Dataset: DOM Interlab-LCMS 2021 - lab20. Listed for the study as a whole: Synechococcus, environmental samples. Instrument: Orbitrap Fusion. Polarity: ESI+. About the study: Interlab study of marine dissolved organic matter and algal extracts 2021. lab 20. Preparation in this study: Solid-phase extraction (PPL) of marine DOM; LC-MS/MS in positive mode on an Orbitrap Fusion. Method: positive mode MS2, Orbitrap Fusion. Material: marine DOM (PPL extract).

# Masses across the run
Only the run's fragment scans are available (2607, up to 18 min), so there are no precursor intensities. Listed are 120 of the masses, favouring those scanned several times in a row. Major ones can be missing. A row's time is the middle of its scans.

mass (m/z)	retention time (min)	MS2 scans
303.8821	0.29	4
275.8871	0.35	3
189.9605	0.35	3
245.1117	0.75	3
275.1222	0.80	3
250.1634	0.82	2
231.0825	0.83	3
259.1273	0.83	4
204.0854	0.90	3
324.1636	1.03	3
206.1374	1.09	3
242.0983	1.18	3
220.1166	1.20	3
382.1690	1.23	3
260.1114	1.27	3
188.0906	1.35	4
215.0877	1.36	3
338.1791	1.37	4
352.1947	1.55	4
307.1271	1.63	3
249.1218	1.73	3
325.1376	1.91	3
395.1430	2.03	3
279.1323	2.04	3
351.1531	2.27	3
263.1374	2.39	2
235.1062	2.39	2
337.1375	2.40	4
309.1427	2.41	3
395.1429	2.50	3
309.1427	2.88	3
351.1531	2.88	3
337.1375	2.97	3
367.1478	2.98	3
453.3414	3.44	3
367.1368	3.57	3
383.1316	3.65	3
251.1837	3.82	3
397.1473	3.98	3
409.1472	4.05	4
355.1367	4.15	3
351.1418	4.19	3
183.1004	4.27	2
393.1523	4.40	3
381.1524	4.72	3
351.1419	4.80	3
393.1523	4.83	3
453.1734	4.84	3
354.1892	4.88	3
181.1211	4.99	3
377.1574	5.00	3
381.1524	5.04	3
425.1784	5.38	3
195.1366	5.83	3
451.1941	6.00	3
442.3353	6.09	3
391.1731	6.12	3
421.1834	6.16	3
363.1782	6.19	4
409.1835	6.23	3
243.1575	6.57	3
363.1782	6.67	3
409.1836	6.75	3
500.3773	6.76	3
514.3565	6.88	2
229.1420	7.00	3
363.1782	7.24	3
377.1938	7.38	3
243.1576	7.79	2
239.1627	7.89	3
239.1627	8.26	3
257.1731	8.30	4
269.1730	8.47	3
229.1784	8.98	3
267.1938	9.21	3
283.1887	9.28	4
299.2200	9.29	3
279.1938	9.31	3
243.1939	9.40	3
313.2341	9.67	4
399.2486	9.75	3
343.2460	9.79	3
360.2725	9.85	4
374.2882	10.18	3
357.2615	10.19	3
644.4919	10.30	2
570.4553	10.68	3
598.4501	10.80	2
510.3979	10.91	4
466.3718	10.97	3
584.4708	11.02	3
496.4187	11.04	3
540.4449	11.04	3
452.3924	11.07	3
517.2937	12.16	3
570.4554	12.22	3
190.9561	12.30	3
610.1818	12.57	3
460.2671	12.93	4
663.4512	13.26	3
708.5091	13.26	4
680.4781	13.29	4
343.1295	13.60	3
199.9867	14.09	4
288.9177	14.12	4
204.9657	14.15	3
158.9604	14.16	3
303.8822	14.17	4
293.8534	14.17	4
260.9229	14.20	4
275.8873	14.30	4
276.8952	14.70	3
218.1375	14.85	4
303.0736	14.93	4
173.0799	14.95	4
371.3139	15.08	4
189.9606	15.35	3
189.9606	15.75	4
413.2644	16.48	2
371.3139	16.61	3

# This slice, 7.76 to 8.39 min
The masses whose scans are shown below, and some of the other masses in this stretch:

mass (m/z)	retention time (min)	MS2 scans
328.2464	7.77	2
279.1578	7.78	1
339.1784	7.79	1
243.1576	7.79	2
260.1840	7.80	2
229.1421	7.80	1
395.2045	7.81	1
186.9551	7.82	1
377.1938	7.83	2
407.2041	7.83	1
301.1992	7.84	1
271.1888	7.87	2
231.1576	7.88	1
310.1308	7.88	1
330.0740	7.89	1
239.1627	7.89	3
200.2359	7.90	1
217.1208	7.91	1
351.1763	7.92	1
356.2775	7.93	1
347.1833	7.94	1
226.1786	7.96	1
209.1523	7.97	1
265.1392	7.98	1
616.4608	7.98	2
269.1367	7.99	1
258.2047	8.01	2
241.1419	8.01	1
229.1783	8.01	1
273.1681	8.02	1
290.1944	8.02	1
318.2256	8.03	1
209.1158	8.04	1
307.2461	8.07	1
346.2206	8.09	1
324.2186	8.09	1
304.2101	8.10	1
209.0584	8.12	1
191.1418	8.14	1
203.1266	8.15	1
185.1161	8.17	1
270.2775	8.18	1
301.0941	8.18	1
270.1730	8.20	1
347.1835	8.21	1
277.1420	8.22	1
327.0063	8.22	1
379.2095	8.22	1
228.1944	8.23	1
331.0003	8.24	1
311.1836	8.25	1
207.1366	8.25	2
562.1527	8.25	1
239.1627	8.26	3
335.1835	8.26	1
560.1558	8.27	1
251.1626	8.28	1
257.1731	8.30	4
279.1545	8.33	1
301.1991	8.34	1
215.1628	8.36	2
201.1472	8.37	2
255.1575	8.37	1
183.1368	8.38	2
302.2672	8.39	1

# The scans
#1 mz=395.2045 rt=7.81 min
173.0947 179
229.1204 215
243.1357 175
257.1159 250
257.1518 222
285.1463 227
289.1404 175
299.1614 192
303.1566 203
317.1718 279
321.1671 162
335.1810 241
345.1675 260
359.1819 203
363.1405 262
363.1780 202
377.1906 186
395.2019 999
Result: Reads as calcium adduct ion (CaC15H35N2O7+).

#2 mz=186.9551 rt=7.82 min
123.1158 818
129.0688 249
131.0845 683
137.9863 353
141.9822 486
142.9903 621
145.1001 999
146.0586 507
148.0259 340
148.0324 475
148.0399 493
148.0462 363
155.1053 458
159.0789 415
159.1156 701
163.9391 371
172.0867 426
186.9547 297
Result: Likely inorganic or metal-containing ion. This scan alone may not settle the call.

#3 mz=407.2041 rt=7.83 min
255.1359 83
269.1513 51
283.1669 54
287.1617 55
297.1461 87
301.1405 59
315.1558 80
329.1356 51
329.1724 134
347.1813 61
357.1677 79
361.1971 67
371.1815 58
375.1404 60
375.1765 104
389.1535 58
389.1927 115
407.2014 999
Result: Ion C22H31O7+, likely [M+H]+ of C22H30O7; structure open.
Peak assignments: 255.1359 C17H19O2+ | 269.1513 C18H21O2+ | 283.1669 C19H23O2+ | 287.1617 C18H23O3+ | 297.1461 C19H21O3+ | 301.1405 C18H21O4+ | 315.1558 C19H23O4+ | 329.1356 C19H21O5+ | 329.1724 C20H25O4+ | 357.1677 C21H25O5+ | 361.1971 C21H29O5+ | 371.1815 C22H27O5+ | 375.1765 C21H27O6+ | 389.1927 C22H29O6+ | 407.2014 C22H31O7+ (precursor)

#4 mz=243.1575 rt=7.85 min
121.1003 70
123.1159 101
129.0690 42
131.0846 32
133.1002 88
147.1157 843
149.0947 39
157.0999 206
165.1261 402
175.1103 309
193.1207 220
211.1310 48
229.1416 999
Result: A weak lead: FA 12:2;O2 methyl ester, C13H22O4, [M+H]+.
Peak assignments: 121.1003 C9H13+ | 123.1159 C9H15+ | 129.0690 C10H9+ | 133.1002 C10H13+ | 147.1157 C11H15+ | 157.0999 C12H13+ | 165.1261 C11H17O+ | 175.1103 C12H15O+ | 193.1207 C12H17O2+ | 211.1310 C12H19O3+ | 229.1416 C12H21O4+

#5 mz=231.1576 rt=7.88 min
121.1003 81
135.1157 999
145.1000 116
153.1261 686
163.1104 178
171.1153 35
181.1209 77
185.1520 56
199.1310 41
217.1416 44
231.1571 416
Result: Ion C12H23O4+, likely [M+H]+ of C12H22O4; structure open.
Peak assignments: 121.1003 C9H13+ | 135.1157 C10H15+ | 145.1000 C11H13+ | 153.1261 C10H17O+ | 163.1104 C11H15O+ | 181.1209 C11H17O2+ | 185.1520 C11H21O2+ | 199.1310 C11H19O3+ | 217.1416 C11H21O4+ | 231.1571 C12H23O4+ (precursor)
Chance of each structure for C12H22O4 [M+H]+: 11-methoxy-11-oxoundecanoic acid, COC(=O)CCCCCCCCCC(=O)O, p=0.10 | Dodecanedioic acid, O=C(O)CCCCCCCCCCC(=O)O, p=0.10 | other, p=0.80

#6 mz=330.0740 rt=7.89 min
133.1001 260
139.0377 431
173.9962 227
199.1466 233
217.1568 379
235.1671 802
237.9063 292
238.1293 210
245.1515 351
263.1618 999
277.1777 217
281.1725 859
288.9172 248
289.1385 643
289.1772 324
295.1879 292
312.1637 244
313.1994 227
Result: Low-mass fragments fit 139.0377 C7H7O3+, 133.1001 C10H13+.

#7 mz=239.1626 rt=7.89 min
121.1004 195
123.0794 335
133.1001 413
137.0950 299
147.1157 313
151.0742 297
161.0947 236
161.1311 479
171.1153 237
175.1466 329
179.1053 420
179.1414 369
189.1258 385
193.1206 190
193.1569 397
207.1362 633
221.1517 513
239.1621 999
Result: Ion formula C14H23O3+; adduct and structure open.
Peak assignments: 121.1004 C9H13+ | 123.0794 C8H11O+ | 133.1001 C10H13+ | 137.0950 C9H13O+ | 147.1157 C11H15+ | 151.0742 C9H11O2+ | 161.0947 C11H13O+ | 161.1311 C12H17+ | 171.1153 C13H15+ | 175.1466 C13H19+ | 179.1053 C11H15O2+ | 179.1414 C12H19O+ | 189.1258 C13H17O+ | 193.1206 C12H17O2+ | 193.1569 C13H21O+ | 207.1362 C13H19O2+ | 221.1517 C14H21O2+ | 239.1621 C14H23O3+ (precursor)

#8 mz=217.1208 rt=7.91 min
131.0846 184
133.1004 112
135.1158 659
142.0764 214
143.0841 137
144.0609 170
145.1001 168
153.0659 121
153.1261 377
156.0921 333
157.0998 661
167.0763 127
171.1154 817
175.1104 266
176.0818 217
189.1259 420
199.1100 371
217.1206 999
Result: Ion formula C14H17O2+; adduct and structure open.
Peak assignments: 131.0846 C10H11+ | 133.1004 C10H13+ | 135.1158 C10H15+ | 142.0764 C11H10+• | 143.0841 C11H11+ | 145.1001 C11H13+ | 156.0921 C12H12+• | 157.0998 C12H13+ | 171.1154 C13H15+ | 175.1104 C12H15O+ | 176.0818 C11H12O2+• | 189.1259 C13H17O+ | 199.1100 C14H15O+ | 217.1206 C14H17O2+ (precursor)

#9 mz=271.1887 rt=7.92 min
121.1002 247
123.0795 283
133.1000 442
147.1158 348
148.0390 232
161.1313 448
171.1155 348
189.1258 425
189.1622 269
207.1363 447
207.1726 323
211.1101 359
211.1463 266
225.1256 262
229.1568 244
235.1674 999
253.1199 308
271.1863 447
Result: Ion C15H27O4+, likely [M+H]+ of C15H26O4; structure open.
Peak assignments: 121.1002 C9H13+ | 123.0795 C8H11O+ | 133.1000 C10H13+ | 147.1158 C11H15+ | 161.1313 C12H17+ | 171.1155 C13H15+ | 189.1258 C13H17O+ | 189.1622 C14H21+ | 207.1363 C13H19O2+ | 207.1726 C14H23O+ | 235.1674 C15H23O2+ | 271.1863 C15H27O4+ (precursor)

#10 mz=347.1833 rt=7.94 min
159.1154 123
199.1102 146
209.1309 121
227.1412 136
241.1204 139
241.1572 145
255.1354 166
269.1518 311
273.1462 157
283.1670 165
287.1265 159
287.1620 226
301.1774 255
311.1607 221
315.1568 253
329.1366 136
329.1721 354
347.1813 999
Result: Ion formula C20H27O5+; adduct and structure open.
Peak assignments: 159.1154 C12H15+ | 199.1102 C14H15O+ | 209.1309 C16H17+ | 227.1412 C16H19O+ | 241.1204 C16H17O2+ | 241.1572 C17H21O+ | 255.1354 C17H19O2+ | 269.1518 C18H21O2+ | 273.1462 C17H21O3+ | 283.1670 C19H23O2+ | 287.1265 C17H19O4+ | 287.1620 C18H23O3+ | 301.1774 C19H25O3+ | 315.1568 C19H23O4+ | 329.1721 C20H25O4+ | 347.1813 C20H27O5+ (precursor)

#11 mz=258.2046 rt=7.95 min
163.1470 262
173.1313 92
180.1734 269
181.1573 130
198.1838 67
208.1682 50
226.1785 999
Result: Ion C14H28NO3+, likely [M+H]+ of C14H27NO3; structure open. Class: Fatty Acyls.
Peak assignments: 163.1470 C12H19+ | 173.1313 C13H17+ | 180.1734 C12H22N+ | 181.1573 C12H21O+ | 198.1838 C12H24NO+ | 208.1682 C13H22NO+ | 226.1785 C13H24NO2+
Chance of each structure for C14H27NO3 [M+H]+: COC(=O)CCCCCCCCCCCC(N)=O (in silico), p=0.08 | 14-amino-14-oxotetradecanoic acid, NC(=O)CCCCCCCCCCCCC(=O)O (in silico), p=0.03 | other, p=0.89

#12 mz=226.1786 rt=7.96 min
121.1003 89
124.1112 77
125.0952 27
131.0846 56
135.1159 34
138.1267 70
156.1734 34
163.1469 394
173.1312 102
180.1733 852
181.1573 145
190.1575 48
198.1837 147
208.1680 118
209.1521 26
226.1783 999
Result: Ion formula C13H24NO2+; adduct and structure open.
Peak assignments: 121.1003 C9H13+ | 124.1112 C8H14N+ | 131.0846 C10H11+ | 138.1267 C9H16N+ | 156.1734 C10H22N+ | 163.1469 C12H19+ | 173.1312 C13H17+ | 180.1733 C12H22N+ | 181.1573 C12H21O+ | 190.1575 C13H20N+ | 198.1837 C12H24NO+ | 208.1680 C13H22NO+ | 226.1783 C13H24NO2+ (precursor)

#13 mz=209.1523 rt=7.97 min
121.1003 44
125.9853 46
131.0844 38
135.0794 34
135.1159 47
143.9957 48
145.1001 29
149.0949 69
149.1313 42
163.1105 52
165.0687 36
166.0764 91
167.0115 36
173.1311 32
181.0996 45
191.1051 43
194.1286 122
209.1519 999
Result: Ion formula C13H21O2+; adduct and structure open.
Peak assignments: 121.1003 C9H13+ | 131.0844 C10H11+ | 135.0794 C9H11O+ | 135.1159 C10H15+ | 145.1001 C11H13+ | 149.0949 C10H13O+ | 149.1313 C11H17+ | 163.1105 C11H15O+ | 173.1311 C13H17+ | 194.1286 C12H18O2+• | 209.1519 C13H21O2+ (precursor)

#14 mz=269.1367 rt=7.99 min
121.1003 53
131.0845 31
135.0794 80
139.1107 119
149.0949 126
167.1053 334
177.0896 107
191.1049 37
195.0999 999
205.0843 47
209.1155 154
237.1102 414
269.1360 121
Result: Ion formula C14H21O5+; adduct and structure open.
Peak assignments: 121.1003 C9H13+ | 135.0794 C9H11O+ | 139.1107 C9H15O+ | 149.0949 C10H13O+ | 167.1053 C10H15O2+ | 177.0896 C11H13O2+ | 195.0999 C11H15O3+ | 205.0843 C12H13O3+ | 209.1155 C12H17O3+ | 237.1102 C13H17O4+ | 269.1360 C14H21O5+ (precursor)

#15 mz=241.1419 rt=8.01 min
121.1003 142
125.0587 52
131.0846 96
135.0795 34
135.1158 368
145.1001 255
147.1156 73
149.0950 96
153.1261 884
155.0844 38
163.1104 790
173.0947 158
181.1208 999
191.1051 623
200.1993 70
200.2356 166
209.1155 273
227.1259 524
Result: Ion formula C13H21O4+; adduct and structure open.
Peak assignments: 121.1003 C9H13+ | 125.0587 C7H9O2+ | 131.0846 C10H11+ | 135.1158 C10H15+ | 145.1001 C11H13+ | 147.1156 C11H15+ | 149.0950 C10H13O+ | 153.1261 C10H17O+ | 163.1104 C11H15O+ | 173.0947 C12H13O+ | 181.1208 C11H17O2+ | 191.1051 C12H15O2+ | 209.1155 C12H17O3+ | 227.1259 C12H19O4+

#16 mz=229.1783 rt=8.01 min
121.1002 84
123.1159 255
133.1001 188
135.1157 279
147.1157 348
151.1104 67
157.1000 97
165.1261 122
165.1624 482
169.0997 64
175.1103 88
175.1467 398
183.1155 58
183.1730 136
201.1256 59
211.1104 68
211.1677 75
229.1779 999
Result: Ion C13H25O3+, likely [M+H]+ of C13H24O3; structure open.
Peak assignments: 121.1002 C9H13+ | 123.1159 C9H15+ | 133.1001 C10H13+ | 135.1157 C10H15+ | 147.1157 C11H15+ | 151.1104 C10H15O+ | 165.1261 C11H17O+ | 165.1624 C12H21+ | 175.1467 C13H19+ | 183.1730 C12H23O+ | 211.1677 C13H23O2+ | 229.1779 C13H25O3+ (precursor)

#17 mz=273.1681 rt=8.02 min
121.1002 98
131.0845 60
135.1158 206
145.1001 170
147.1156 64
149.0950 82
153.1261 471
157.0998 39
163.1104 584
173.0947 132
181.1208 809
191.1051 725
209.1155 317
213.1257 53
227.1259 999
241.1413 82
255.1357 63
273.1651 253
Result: Ion C14H25O5+, likely [M+H]+ of C14H24O5; structure open.
Peak assignments: 121.1002 C9H13+ | 131.0845 C10H11+ | 135.1158 C10H15+ | 145.1001 C11H13+ | 147.1156 C11H15+ | 149.0950 C10H13O+ | 153.1261 C10H17O+ | 163.1104 C11H15O+ | 173.0947 C12H13O+ | 181.1208 C11H17O2+ | 191.1051 C12H15O2+ | 209.1155 C12H17O3+ | 227.1259 C12H19O4+ | 241.1413 C13H21O4+ | 273.1651 C14H25O5+ (precursor)

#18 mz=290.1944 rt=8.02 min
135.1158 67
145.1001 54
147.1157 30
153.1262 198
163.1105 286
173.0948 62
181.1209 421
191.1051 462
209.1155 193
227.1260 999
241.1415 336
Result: Comes out with scan 17, and together they fit one molecule, C14H24O5, as [M+H]+ there and [M+NH4]+ here. The ion is then C14H28NO5+.
Peak assignments: 135.1158 C10H15+ | 145.1001 C11H13+ | 153.1262 C10H17O+ | 163.1105 C11H15O+ | 173.0948 C12H13O+ | 181.1209 C11H17O2+ | 191.1051 C12H15O2+ | 209.1155 C12H17O3+ | 227.1260 C12H19O4+ | 241.1415 C13H21O4+

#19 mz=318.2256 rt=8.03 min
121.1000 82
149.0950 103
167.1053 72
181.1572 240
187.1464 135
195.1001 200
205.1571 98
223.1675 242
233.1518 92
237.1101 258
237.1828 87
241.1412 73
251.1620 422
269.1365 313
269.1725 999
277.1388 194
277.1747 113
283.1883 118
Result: Ion C16H32NO5+, likely [M+NH4]+ of C16H28O5; structure open.
Peak assignments: 121.1000 C9H13+ | 149.0950 C10H13O+ | 167.1053 C10H15O2+ | 181.1572 C12H21O+ | 187.1464 C14H19+ | 205.1571 C14H21O+ | 223.1675 C14H23O2+ | 233.1518 C15H21O2+ | 237.1828 C15H25O2+ | 241.1412 C13H21O4+ | 251.1620 C15H23O3+ | 269.1725 C15H25O4+ | 283.1883 C16H27O4+

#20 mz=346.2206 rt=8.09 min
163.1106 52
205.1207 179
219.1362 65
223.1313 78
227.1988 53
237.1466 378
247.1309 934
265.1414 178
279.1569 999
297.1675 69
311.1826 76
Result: Ion C17H32NO6+, likely [M+NH4]+ of C17H28O6; structure open.
Peak assignments: 163.1106 C11H15O+ | 219.1362 C14H19O2+ | 227.1988 C14H27O2+ | 237.1466 C14H21O3+ | 247.1309 C15H19O3+ | 265.1414 C15H21O4+ | 279.1569 C16H23O4+ | 297.1675 C16H25O5+ | 311.1826 C17H27O5+

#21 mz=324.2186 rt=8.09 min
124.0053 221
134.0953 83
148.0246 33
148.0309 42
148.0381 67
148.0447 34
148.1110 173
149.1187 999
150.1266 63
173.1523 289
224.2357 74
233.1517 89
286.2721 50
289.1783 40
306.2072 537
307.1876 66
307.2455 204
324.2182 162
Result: Ranked ion formulas (unconfirmed): C15H34NO4S+, score 0.24. Precursor loses H2O to 306.2072. Low-mass fragments fit 173.1523 C10H21O2+, 150.1266 C10H16N+, 148.1110 C10H14N+, 134.0953 C9H12N+.

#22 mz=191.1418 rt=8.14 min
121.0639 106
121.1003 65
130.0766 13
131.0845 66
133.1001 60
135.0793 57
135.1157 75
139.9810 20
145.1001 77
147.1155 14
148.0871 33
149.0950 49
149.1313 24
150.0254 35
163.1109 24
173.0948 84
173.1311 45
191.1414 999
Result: Ion formula C13H19O+; adduct and structure open.
Peak assignments: 121.0639 C8H9O+ | 121.1003 C9H13+ | 130.0766 C10H10+• | 131.0845 C10H11+ | 133.1001 C10H13+ | 135.0793 C9H11O+ | 135.1157 C10H15+ | 145.1001 C11H13+ | 147.1155 C11H15+ | 148.0871 C10H12O+• | 149.0950 C10H13O+ | 149.1313 C11H17+ | 163.1109 C11H15O+ | 173.1311 C13H17+ | 191.1414 C13H19O+ (precursor)

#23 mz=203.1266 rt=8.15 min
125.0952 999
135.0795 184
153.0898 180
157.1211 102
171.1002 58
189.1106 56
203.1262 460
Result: Ion formula C10H19O4+; adduct and structure open. Possibly formed in the source.
Peak assignments: 125.0952 C8H13O+ | 135.0795 C9H11O+ | 153.0898 C9H13O2+ | 157.1211 C9H17O2+ | 171.1002 C9H15O3+ | 189.1106 C9H17O4+ | 203.1262 C10H19O4+ (precursor)

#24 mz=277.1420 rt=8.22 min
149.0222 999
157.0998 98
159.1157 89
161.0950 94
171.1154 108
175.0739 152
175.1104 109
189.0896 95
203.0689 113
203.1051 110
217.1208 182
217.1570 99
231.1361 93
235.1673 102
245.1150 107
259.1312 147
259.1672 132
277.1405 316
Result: Ion formula C16H21O4+; adduct and structure open.
Peak assignments: 149.0222 C8H5O3+ | 157.0998 C12H13+ | 159.1157 C12H15+ | 161.0950 C11H13O+ | 171.1154 C13H15+ | 175.0739 C11H11O2+ | 175.1104 C12H15O+ | 189.0896 C12H13O2+ | 203.0689 C12H11O3+ | 203.1051 C13H15O2+ | 217.1208 C14H17O2+ | 231.1361 C15H19O2+ | 245.1150 C15H17O3+ | 259.1312 C16H19O3+ | 277.1405 C16H21O4+ (precursor)

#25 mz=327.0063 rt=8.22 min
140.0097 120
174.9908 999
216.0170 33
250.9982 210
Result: Tentatively Tris(1-chloro-2-propyl)phosphate, CC(CCl)OP(=O)(OC(C)CCl)OC(C)CCl (C9H18Cl3O4P, [M+H]+). Class: Organic phosphoric acids and derivatives.
Chance of each structure for C9H18Cl3O4P [M+H]+: Tris(1-chloro-2-propyl)phosphate, CC(CCl)OP(=O)(OC(C)CCl)OC(C)CCl, p=0.51 | Tris(2-chloropropyl) phosphate, CC(Cl)COP(=O)(OCC(C)Cl)OCC(C)Cl, p=0.14 | Tris(3-chloropropyl) phosphate, O=P(OCCCCl)(OCCCCl)OCCCCl, p=0.05 | bis(1-chloropropan-2-yl) 2-chloropropyl phosphate, CC(Cl)COP(=O)(OC(C)CCl)OC(C)CCl, p=0.05 | 1-chloropropan-2-yl bis(3-chloropropyl) phosphate, CC(CCl)OP(=O)(OCCCCl)OCCCCl, p=0.04 | other, p=0.21

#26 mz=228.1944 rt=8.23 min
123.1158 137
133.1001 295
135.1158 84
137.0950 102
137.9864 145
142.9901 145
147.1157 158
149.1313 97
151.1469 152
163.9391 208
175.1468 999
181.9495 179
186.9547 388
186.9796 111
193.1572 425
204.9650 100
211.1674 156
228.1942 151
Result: Ion formula C13H26NO2+; adduct and structure open.
Peak assignments: 123.1158 C9H15+ | 133.1001 C10H13+ | 135.1158 C10H15+ | 147.1157 C11H15+ | 149.1313 C11H17+ | 151.1469 C11H19+ | 175.1468 C13H19+ | 193.1572 C13H21O+ | 211.1674 C13H23O2+ | 228.1942 C13H26NO2+ (precursor)

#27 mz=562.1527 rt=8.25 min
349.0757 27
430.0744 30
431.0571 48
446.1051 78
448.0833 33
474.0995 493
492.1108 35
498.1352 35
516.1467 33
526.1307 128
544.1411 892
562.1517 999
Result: Best formula C26H27NO13 as [M+H]+; not identified further.
Peak assignments: 431.0571 C20H15O11+ | 446.1051 C21H20NO10+ | 474.0995 C22H20NO11+ | 526.1307 C26H24NO11+ | 544.1411 C26H26NO12+ | 562.1517 C26H28NO13+ (precursor)

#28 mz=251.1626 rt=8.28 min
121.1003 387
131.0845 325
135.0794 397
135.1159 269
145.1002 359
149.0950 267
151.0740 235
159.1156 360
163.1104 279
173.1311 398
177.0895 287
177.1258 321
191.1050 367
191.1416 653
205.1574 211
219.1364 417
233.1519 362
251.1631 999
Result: Ion formula C15H23O3+; adduct and structure open.
Peak assignments: 121.1003 C9H13+ | 131.0845 C10H11+ | 135.0794 C9H11O+ | 135.1159 C10H15+ | 145.1002 C11H13+ | 149.0950 C10H13O+ | 151.0740 C9H11O2+ | 159.1156 C12H15+ | 163.1104 C11H15O+ | 173.1311 C13H17+ | 177.0895 C11H13O2+ | 177.1258 C12H17O+ | 191.1050 C12H15O2+ | 191.1416 C13H19O+ | 205.1574 C14H21O+ | 219.1364 C14H19O2+ | 233.1519 C15H21O2+ | 251.1631 C15H23O3+ (precursor)

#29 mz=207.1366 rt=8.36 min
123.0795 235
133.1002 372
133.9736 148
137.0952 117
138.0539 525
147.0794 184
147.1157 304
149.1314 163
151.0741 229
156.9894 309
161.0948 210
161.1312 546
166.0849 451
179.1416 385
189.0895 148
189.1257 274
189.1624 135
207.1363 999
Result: Ion formula C13H19O2+; adduct and structure open.
Peak assignments: 123.0795 C8H11O+ | 133.1002 C10H13+ | 137.0952 C9H13O+ | 147.0794 C10H11O+ | 147.1157 C11H15+ | 149.1314 C11H17+ | 151.0741 C9H11O2+ | 161.0948 C11H13O+ | 161.1312 C12H17+ | 179.1416 C12H19O+ | 189.1257 C13H17O+ | 207.1363 C13H19O2+ (precursor)

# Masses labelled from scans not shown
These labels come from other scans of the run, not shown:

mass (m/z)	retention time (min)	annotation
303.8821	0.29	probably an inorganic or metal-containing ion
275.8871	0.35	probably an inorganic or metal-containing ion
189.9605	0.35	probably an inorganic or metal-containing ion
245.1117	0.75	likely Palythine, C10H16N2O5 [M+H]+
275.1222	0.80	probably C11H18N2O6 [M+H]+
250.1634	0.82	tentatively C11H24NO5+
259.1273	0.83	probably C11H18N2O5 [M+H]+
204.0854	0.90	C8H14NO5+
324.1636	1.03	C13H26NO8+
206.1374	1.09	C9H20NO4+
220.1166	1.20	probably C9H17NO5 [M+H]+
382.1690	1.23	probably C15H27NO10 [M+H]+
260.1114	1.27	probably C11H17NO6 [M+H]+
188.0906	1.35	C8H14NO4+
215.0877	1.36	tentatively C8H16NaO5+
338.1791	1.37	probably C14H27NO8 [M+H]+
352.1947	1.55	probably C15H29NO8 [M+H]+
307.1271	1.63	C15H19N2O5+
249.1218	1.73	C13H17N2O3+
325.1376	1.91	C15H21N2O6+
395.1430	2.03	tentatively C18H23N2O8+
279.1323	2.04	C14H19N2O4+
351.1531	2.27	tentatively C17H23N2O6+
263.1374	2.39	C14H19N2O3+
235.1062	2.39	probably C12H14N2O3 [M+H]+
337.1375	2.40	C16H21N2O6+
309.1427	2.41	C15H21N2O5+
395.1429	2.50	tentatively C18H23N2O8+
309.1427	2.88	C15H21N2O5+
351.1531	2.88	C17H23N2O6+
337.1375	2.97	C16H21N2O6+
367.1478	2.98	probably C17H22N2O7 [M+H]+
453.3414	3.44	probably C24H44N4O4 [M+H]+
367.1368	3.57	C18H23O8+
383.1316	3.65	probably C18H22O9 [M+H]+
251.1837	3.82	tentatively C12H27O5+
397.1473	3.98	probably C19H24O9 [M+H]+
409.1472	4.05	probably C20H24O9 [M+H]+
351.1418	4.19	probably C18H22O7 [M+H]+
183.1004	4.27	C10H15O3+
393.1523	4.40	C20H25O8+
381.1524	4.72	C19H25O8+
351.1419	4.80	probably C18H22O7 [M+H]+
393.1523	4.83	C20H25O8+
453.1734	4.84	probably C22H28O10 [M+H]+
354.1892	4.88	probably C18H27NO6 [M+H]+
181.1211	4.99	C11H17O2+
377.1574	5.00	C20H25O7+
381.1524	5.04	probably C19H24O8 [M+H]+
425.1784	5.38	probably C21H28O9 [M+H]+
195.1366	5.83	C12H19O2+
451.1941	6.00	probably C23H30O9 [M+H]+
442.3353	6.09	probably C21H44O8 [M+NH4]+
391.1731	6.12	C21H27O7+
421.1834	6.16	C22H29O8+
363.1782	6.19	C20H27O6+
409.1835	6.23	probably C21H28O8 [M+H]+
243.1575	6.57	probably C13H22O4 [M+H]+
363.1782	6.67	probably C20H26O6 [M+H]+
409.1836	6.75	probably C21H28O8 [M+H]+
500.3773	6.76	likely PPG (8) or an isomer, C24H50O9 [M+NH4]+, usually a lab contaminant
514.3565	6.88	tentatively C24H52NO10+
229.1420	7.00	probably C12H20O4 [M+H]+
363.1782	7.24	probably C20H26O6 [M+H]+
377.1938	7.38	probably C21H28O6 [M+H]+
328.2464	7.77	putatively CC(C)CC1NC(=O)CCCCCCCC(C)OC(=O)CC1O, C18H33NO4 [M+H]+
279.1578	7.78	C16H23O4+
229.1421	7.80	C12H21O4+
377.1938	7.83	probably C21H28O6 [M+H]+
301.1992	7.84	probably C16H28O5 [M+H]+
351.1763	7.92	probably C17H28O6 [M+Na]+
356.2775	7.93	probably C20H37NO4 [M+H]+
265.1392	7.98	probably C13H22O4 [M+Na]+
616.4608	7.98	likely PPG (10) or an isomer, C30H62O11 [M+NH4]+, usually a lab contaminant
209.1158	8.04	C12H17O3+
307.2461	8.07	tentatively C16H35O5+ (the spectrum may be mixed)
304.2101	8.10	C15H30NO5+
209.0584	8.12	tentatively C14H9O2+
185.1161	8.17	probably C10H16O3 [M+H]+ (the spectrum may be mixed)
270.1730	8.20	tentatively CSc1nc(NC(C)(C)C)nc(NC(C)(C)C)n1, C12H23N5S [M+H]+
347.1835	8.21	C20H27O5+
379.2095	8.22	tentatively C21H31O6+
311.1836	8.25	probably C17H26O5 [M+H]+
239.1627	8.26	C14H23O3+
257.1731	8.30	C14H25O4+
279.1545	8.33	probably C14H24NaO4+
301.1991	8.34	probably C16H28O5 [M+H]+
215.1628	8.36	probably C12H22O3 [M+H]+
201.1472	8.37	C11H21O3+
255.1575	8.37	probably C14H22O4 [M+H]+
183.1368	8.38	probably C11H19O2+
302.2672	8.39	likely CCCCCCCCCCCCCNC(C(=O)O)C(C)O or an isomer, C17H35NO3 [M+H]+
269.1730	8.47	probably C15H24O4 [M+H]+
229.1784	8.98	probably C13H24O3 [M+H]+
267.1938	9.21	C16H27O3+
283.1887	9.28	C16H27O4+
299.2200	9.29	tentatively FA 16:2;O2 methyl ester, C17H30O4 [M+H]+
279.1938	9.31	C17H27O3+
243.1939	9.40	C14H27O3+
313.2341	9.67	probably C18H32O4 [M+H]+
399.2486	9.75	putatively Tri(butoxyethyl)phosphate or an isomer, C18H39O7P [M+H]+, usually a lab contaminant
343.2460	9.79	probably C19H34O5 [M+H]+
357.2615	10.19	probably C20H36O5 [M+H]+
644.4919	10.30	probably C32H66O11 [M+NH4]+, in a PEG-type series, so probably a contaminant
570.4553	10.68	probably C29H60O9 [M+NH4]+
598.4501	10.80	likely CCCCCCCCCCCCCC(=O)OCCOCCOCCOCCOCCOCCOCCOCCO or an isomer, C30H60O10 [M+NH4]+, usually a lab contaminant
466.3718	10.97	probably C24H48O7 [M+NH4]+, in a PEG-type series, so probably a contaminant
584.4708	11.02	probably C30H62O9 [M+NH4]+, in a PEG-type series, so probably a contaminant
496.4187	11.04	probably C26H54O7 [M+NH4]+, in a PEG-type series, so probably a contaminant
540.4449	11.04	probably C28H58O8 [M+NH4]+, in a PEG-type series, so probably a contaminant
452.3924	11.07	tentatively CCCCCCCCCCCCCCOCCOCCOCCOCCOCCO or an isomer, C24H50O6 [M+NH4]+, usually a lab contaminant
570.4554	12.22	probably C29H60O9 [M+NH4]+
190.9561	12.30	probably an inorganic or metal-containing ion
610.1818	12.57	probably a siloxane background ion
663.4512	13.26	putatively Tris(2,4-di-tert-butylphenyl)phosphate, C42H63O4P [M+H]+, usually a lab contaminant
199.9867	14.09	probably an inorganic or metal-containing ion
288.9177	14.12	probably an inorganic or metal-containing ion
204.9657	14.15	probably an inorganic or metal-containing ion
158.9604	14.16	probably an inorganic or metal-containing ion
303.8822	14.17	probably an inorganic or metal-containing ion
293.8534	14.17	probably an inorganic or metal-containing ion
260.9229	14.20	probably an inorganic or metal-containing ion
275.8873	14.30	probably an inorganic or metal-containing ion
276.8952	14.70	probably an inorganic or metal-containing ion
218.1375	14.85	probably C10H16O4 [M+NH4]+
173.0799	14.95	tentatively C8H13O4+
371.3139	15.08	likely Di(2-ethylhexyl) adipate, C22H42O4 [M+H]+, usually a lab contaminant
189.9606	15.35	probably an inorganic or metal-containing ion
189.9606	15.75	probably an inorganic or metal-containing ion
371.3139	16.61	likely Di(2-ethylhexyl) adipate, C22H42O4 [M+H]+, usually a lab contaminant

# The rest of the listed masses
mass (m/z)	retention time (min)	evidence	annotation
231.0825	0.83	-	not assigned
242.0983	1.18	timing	probably [M+Na]+ of the molecule that gives 220.1166 (C9H17NO5)
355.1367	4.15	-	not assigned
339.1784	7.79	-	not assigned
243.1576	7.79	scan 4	tentatively FA 12:2;O2 methyl ester, C13H22O4 [M+H]+
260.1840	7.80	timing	probably [M+NH4]+ of the molecule that gives 243.1576 (tentatively FA 12:2;O2 methyl ester)
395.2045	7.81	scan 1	probably a calcium adduct ion
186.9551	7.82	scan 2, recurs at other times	probably an inorganic or metal-containing ion (perhaps background, or a peak's tail)
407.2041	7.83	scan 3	probably C22H30O7 [M+H]+
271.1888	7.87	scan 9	probably C15H26O4 [M+H]+
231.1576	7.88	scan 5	probably C12H22O4 [M+H]+
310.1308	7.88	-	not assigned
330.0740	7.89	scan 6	not assigned
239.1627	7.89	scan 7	C14H23O3+
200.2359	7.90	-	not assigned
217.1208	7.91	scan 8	C14H17O2+
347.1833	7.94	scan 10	C20H27O5+
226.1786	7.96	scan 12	C13H24NO2+
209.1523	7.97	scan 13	C13H21O2+
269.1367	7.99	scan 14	C14H21O5+
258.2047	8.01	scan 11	probably C14H27NO3 [M+H]+
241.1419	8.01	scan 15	C13H21O4+
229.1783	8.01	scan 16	probably C13H24O3 [M+H]+
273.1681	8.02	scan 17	probably C14H24O5 [M+H]+
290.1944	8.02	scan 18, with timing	probably [M+NH4]+ of the molecule that gives 273.1681 (C14H24O5)
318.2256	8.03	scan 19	probably C16H28O5 [M+NH4]+
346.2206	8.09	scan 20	probably C17H28O6 [M+NH4]+
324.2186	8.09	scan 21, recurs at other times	not assigned (perhaps background, or a peak's tail)
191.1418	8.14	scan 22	C13H19O+
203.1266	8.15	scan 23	C10H19O4+
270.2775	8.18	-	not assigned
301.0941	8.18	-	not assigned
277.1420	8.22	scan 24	C16H21O4+
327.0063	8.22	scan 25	tentatively Tris(1-chloro-2-propyl)phosphate, C9H18Cl3O4P [M+H]+, usually a lab contaminant
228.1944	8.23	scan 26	C13H26NO2+
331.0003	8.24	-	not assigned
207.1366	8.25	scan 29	C13H19O2+
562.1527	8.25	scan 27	probably C26H27NO13 [M+H]+
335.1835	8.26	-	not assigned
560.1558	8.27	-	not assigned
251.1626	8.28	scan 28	C15H23O3+
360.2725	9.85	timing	probably [M+NH4]+ of the molecule that gives 343.2460 (C19H34O5)
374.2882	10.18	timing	probably [M+NH4]+ of the molecule that gives 357.2615 (C20H36O5)
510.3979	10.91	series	probably an ethoxylated polymer, one of a series with steps of C2H4O
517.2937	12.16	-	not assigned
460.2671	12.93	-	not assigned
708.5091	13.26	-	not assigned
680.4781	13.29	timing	probably [M+NH4]+ of the molecule that gives 663.4512 (putatively Tris(2,4-di-tert-butylphenyl)phosphate), usually a lab contaminant
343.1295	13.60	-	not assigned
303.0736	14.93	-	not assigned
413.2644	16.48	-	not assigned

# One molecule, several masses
- At 1.20 min, 2 masses probably come from one molecule, C9H17NO5: 220.1166 [M+H]+ and 242.0983 [M+Na]+.
- At 7.79 min, 2 masses probably come from one molecule, tentatively FA 12:2;O2 methyl ester (C13H22O4): 243.1576 [M+H]+ and 260.1840 [M+NH4]+.
- At 8.02 min, 2 masses probably come from one molecule, C14H24O5: 273.1681 [M+H]+ and 290.1944 [M+NH4]+.
- At 9.79 min, 2 masses probably come from one molecule, C19H34O5: 343.2460 [M+H]+ and 360.2725 [M+NH4]+.
- At 10.19 min, 2 masses probably come from one molecule, C20H36O5: 357.2615 [M+H]+ and 374.2882 [M+NH4]+.
- At 13.26 min, 2 masses probably come from one molecule, putatively Tris(2,4-di-tert-butylphenyl)phosphate (C42H63O4P), usually a lab contaminant: 663.4512 [M+H]+ and 680.4781 [M+NH4]+.